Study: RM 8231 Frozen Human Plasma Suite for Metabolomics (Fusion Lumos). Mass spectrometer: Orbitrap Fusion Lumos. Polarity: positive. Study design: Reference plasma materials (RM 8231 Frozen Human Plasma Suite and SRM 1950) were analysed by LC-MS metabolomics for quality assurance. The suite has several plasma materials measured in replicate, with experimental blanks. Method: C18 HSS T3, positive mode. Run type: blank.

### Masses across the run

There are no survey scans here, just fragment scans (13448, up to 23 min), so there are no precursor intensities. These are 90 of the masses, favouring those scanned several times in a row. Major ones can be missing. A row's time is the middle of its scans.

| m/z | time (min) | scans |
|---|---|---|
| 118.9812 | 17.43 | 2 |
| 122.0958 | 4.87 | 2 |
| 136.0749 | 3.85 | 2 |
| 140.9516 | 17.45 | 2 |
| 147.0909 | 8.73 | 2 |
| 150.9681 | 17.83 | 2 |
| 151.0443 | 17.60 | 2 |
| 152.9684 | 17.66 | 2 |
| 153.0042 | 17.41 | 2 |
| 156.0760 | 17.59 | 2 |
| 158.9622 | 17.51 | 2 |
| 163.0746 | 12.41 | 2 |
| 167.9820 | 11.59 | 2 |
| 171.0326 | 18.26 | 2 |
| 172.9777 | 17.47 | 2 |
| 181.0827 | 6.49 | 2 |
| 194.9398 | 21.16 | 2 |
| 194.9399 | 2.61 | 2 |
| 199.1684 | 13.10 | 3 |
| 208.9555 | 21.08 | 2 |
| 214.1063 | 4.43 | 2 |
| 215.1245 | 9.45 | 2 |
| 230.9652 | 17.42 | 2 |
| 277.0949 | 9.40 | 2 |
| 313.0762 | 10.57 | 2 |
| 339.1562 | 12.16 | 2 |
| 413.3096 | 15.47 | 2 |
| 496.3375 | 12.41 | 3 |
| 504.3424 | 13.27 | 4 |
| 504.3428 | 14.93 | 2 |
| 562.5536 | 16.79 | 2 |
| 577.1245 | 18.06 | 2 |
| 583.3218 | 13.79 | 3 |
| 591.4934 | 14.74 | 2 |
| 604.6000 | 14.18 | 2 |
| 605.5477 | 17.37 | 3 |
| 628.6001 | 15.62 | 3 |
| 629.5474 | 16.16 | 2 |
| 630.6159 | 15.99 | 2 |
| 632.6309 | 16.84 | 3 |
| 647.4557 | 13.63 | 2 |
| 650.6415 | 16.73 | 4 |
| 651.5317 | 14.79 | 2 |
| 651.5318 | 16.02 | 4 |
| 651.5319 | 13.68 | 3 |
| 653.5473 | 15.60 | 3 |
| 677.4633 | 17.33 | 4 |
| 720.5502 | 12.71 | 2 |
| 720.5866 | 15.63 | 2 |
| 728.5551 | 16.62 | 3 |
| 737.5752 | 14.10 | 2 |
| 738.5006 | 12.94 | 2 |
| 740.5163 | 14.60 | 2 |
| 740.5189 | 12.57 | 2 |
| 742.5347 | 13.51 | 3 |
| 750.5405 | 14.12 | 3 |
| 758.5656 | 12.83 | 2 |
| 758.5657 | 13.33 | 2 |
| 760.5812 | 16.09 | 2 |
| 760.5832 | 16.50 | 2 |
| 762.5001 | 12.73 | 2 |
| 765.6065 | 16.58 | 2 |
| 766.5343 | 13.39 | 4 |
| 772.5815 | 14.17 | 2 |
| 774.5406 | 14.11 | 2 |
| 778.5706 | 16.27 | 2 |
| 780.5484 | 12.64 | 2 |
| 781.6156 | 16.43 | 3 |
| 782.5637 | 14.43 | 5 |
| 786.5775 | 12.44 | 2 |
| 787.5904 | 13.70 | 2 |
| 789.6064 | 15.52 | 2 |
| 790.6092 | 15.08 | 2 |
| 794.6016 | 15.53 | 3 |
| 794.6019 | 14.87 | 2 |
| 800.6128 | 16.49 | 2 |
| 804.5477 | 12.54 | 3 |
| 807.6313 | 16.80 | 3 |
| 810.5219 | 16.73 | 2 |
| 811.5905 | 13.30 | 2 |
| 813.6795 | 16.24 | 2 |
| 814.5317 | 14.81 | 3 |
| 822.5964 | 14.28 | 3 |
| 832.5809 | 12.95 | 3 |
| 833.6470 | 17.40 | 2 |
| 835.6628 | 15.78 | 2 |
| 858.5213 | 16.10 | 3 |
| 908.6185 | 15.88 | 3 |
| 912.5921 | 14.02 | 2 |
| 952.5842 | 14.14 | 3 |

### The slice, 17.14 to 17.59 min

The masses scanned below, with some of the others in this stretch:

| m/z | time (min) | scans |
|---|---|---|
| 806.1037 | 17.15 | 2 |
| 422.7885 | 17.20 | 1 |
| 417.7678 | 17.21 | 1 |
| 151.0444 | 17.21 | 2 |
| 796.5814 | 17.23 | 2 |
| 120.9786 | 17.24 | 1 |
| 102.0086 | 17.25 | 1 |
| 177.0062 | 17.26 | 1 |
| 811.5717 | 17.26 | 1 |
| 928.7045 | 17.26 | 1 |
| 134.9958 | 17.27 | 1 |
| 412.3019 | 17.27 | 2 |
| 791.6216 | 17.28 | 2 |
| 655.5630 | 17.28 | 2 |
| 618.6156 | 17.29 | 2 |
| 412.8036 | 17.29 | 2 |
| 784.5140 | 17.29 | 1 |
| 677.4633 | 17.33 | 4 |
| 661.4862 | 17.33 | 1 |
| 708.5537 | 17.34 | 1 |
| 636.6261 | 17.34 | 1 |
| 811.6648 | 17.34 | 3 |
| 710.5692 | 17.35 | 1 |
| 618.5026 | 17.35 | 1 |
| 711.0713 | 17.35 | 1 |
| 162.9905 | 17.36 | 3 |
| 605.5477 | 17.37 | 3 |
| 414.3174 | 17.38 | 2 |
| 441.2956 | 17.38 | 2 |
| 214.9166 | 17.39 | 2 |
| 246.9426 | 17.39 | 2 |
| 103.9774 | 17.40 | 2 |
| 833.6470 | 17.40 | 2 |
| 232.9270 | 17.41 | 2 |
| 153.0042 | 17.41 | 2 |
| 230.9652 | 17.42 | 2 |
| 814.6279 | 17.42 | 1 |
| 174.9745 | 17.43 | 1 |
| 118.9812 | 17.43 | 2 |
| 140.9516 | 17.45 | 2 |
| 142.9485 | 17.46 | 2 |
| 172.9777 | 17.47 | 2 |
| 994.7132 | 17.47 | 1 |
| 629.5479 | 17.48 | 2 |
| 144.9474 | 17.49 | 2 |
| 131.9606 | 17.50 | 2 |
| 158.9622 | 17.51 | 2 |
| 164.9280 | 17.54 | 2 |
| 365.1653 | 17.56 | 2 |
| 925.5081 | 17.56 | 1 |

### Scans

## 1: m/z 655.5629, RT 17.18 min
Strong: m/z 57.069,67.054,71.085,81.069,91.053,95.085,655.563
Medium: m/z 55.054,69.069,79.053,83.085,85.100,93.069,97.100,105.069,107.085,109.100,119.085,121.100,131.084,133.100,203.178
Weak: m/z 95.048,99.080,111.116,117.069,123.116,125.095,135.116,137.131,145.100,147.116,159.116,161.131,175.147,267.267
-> Tentative composition C43H75O4+.
Assigned peaks:
- 655.563 = precursor
- 267.267 = C18H35O+
- 203.178 = C15H23+
- 175.147 = C13H19+
- 161.131 = C12H17+
- 159.116 = C12H15+
- 147.116 = C11H15+
- 145.100 = C11H13+
- 137.131 = C10H17+
- 135.116 = C10H15+
- 133.100 = C10H13+
- 131.084 = C10H11+
- 125.095 = C8H13O+
- 123.116 = C9H15+
- 121.100 = C9H13+
- 119.085 = C9H11+
- 117.069 = C9H9+
- 111.116 = C8H15+
- 109.100 = C8H13+
- 107.085 = C8H11+
- 105.069 = C8H9+
- 99.080 = C6H11O+
- 97.100 = C7H13+
- 95.085 = C7H11+
- 95.048 = C6H7O+
- 93.069 = C7H9+
- 91.053 = C7H7+
- 85.100 = C6H13+
- 83.085 = C6H11+
- 81.069 = C6H9+
- 79.053 = C6H7+
- 71.085 = C5H11+
- 69.069 = C5H9+
- 67.054 = C5H7+
- 57.069 = C4H9+
- 55.054 = C4H7+

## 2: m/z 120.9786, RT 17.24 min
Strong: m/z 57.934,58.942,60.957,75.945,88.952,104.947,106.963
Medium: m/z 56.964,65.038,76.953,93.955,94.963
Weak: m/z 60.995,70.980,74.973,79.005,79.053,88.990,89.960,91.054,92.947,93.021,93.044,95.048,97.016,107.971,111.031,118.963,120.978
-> Reads as inorganic or metal-containing ion.

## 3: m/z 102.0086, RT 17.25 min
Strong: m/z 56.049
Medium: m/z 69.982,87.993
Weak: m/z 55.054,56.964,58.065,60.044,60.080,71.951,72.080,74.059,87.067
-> Precursor loses CH4O to 69.982.

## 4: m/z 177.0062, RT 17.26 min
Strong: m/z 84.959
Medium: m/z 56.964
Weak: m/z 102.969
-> Reads as inorganic or metal-containing ion.

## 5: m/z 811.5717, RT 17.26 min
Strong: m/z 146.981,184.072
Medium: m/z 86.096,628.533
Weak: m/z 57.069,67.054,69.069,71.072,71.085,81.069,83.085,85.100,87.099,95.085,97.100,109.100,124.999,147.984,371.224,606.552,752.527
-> Fragments with one fitting formula: 97.100 C7H13+, 95.085 C7H11+, 86.096 C5H12N+, 83.085 C6H11+, 81.069 C6H9+, 71.085 C5H11+, 69.069 C5H9+, 67.054 C5H7+, 57.069 C4H9+.

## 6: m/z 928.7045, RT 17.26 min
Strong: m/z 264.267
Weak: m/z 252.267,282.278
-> A weak lead: Hex2Cer 40:1;O2, C52H99NO13, [M+H-H2O]+.
Assigned peaks:
- 282.278 = C18H36NO+
- 264.267 = C18H34N+
- 252.267 = C17H34N+

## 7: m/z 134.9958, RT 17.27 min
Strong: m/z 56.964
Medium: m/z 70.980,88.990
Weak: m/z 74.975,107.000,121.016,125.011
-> Reads as calcium adduct ion (CaC2H7O4+).

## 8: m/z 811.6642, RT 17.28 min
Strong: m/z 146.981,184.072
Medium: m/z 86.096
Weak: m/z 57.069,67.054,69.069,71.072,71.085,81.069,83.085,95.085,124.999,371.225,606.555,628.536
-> The ion is C45H93N2NaO6P+. This ion alone may not settle the call.
Assigned peaks:
- 146.981 = C2H5NaO4P+
- 95.085 = C7H11+
- 86.096 = C5H12N+
- 83.085 = C6H11+
- 81.069 = C6H9+
- 71.085 = C5H11+
- 69.069 = C5H9+
- 67.054 = C5H7+
- 57.069 = C4H9+

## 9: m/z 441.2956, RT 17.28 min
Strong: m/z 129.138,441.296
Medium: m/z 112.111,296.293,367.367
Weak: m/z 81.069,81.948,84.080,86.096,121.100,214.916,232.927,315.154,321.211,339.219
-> Tentative composition C26H42NaO4+. This scan alone may not settle the call.

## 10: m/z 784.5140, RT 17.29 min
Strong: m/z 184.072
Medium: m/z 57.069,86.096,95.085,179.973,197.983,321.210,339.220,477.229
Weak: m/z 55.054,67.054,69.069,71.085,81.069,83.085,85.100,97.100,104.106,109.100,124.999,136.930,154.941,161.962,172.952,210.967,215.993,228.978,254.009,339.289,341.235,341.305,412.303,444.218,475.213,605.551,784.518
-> Fragments with one fitting formula: 109.100 C8H13+, 104.106 C5H14NO+, 97.100 C7H13+, 95.085 C7H11+, 86.096 C5H12N+, 85.100 C6H13+, 83.085 C6H11+, 81.069 C6H9+, 71.085 C5H11+, 69.069 C5H9+, 67.054 C5H7+, 57.069 C4H9+, 55.054 C4H7+.

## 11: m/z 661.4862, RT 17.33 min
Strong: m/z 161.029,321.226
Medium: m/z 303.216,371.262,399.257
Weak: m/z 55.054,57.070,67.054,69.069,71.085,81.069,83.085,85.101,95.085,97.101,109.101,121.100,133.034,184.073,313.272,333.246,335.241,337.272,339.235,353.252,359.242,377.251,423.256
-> Fragments with one fitting formula: 109.101 C8H13+, 97.101 C7H13+, 95.085 C7H11+, 85.101 C6H13+, 83.085 C6H11+, 81.069 C6H9+, 71.085 C5H11+, 69.069 C5H9+, 67.054 C5H7+, 57.070 C4H9+.

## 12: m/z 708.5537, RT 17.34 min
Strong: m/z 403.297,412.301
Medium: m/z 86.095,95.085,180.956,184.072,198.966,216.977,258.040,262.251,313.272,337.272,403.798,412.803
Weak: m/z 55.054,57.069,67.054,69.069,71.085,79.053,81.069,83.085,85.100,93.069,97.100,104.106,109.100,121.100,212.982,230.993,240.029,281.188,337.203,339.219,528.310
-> Fragments with one fitting formula: 109.100 C8H13+, 104.106 C5H14NO+, 95.085 C7H11+, 93.069 C7H9+, 86.095 C5H12N+, 83.085 C6H11+, 81.069 C6H9+, 79.053 C6H7+, 71.085 C5H11+, 69.069 C5H9+, 67.054 C5H7+, 57.069 C4H9+, 55.054 C4H7+.

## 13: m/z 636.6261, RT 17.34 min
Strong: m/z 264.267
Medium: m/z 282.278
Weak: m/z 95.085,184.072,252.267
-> Fragments are those of a ceramide. Mass fits Cer 18:1;O2/23:0, C41H81NO3, as [M+H]+.
Assigned peaks:
- 282.278 = C18H36NO+
- 264.267 = C18H34N+
- 252.267 = C17H34N+
- 95.085 = C7H11+

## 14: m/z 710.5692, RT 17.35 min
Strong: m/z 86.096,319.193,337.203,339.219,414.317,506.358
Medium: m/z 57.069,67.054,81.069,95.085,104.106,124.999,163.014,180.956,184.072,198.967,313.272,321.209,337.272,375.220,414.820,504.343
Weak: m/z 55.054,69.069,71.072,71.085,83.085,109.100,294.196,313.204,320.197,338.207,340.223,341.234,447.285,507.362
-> Fragments with one fitting formula: 109.100 C8H13+, 104.106 C5H14NO+, 95.085 C7H11+, 86.096 C5H12N+, 83.085 C6H11+, 81.069 C6H9+, 71.085 C5H11+, 69.069 C5H9+, 67.054 C5H7+, 57.069 C4H9+, 55.054 C4H7+.

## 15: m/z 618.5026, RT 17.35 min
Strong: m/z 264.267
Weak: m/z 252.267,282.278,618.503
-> Ranked ion formulas (unconfirmed): C33H68N3O7+ 0.10.

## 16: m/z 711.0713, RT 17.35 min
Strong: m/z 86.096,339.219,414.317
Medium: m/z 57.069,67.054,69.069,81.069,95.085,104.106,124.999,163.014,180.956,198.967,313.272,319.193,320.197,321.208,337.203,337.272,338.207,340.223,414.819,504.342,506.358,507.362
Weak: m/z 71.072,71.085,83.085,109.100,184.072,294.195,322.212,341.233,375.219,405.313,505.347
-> Fragments with one fitting formula: 109.100 C8H13+, 104.106 C5H14NO+, 95.085 C7H11+, 86.096 C5H12N+, 83.085 C6H11+, 81.069 C6H9+, 71.085 C5H11+, 69.069 C5H9+, 67.054 C5H7+, 57.069 C4H9+.

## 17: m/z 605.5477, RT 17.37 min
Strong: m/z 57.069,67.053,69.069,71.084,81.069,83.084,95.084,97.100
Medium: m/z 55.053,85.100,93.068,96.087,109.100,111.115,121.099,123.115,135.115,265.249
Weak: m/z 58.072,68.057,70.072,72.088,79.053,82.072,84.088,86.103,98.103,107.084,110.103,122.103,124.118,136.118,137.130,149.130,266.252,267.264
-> C39H73O4+; most likely C39H74O5 as [M+H-H2O]+. No structure assigned.
Assigned peaks:
- 135.115 = C10H15+
- 123.115 = C9H15+
- 121.099 = C9H13+
- 111.115 = C8H15+
- 109.100 = C8H13+
- 107.084 = C8H11+
- 97.100 = C7H13+
- 95.084 = C7H11+
- 93.068 = C7H9+
- 85.100 = C6H13+
- 83.084 = C6H11+
- 81.069 = C6H9+
- 79.053 = C6H7+
- 71.084 = C5H11+
- 69.069 = C5H9+
- 67.053 = C5H7+
- 57.069 = C4H9+
- 55.053 = C4H7+

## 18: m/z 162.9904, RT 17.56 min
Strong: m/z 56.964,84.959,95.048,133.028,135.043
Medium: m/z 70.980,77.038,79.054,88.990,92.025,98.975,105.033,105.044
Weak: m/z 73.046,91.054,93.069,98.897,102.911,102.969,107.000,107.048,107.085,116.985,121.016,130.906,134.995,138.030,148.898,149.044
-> Reads as calcium adduct ion (CaC3H7O5+).

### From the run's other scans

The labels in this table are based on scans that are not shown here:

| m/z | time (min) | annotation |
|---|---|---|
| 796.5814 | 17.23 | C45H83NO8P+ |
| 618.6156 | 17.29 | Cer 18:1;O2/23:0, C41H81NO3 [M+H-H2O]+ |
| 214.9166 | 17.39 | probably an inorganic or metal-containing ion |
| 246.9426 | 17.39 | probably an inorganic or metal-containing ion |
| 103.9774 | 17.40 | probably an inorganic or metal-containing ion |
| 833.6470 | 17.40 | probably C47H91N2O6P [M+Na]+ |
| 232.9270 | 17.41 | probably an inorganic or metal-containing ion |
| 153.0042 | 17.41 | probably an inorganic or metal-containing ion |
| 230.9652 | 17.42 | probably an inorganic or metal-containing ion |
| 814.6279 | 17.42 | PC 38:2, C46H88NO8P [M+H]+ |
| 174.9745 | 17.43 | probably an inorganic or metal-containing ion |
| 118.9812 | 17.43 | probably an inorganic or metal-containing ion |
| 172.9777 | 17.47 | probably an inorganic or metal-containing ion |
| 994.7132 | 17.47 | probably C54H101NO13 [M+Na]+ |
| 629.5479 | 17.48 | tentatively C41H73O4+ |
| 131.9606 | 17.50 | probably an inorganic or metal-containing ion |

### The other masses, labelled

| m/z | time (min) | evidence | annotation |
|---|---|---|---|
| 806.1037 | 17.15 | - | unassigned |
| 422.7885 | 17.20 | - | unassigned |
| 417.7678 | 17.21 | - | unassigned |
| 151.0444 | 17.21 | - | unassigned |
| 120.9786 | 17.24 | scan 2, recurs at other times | probably an inorganic or metal-containing ion (perhaps background, or a peak's tail) |
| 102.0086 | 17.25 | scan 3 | unassigned |
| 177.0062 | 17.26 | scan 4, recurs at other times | probably an inorganic or metal-containing ion (perhaps background, or a peak's tail) |
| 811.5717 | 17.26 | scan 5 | unassigned |
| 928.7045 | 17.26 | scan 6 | tentatively Hex2Cer 40:1;O2, C52H99NO13 [M+H-H2O]+ |
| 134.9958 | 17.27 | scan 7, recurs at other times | probably a calcium adduct ion (perhaps background, or a peak's tail) |
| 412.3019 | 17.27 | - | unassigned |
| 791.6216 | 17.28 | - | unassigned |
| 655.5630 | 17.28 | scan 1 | tentatively C43H75O4+ |
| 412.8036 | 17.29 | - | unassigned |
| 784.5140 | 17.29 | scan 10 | unassigned |
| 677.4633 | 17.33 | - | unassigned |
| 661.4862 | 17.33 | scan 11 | unassigned |
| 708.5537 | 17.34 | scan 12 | unassigned |
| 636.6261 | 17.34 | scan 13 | Cer 18:1;O2/23:0, C41H81NO3 [M+H]+ |
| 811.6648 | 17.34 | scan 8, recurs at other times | probably C45H93N2NaO6P+ (perhaps background, or a peak's tail) |
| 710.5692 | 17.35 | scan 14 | unassigned |
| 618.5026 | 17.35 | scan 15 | unassigned |
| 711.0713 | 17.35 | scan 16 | unassigned |
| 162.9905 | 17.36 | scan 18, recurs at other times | probably a calcium adduct ion (perhaps background, or a peak's tail) |
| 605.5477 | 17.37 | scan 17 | probably C39H74O5 [M+H-H2O]+ |
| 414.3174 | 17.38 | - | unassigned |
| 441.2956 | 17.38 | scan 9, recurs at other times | tentatively C26H42NaO4+ (perhaps background, or a peak's tail) |
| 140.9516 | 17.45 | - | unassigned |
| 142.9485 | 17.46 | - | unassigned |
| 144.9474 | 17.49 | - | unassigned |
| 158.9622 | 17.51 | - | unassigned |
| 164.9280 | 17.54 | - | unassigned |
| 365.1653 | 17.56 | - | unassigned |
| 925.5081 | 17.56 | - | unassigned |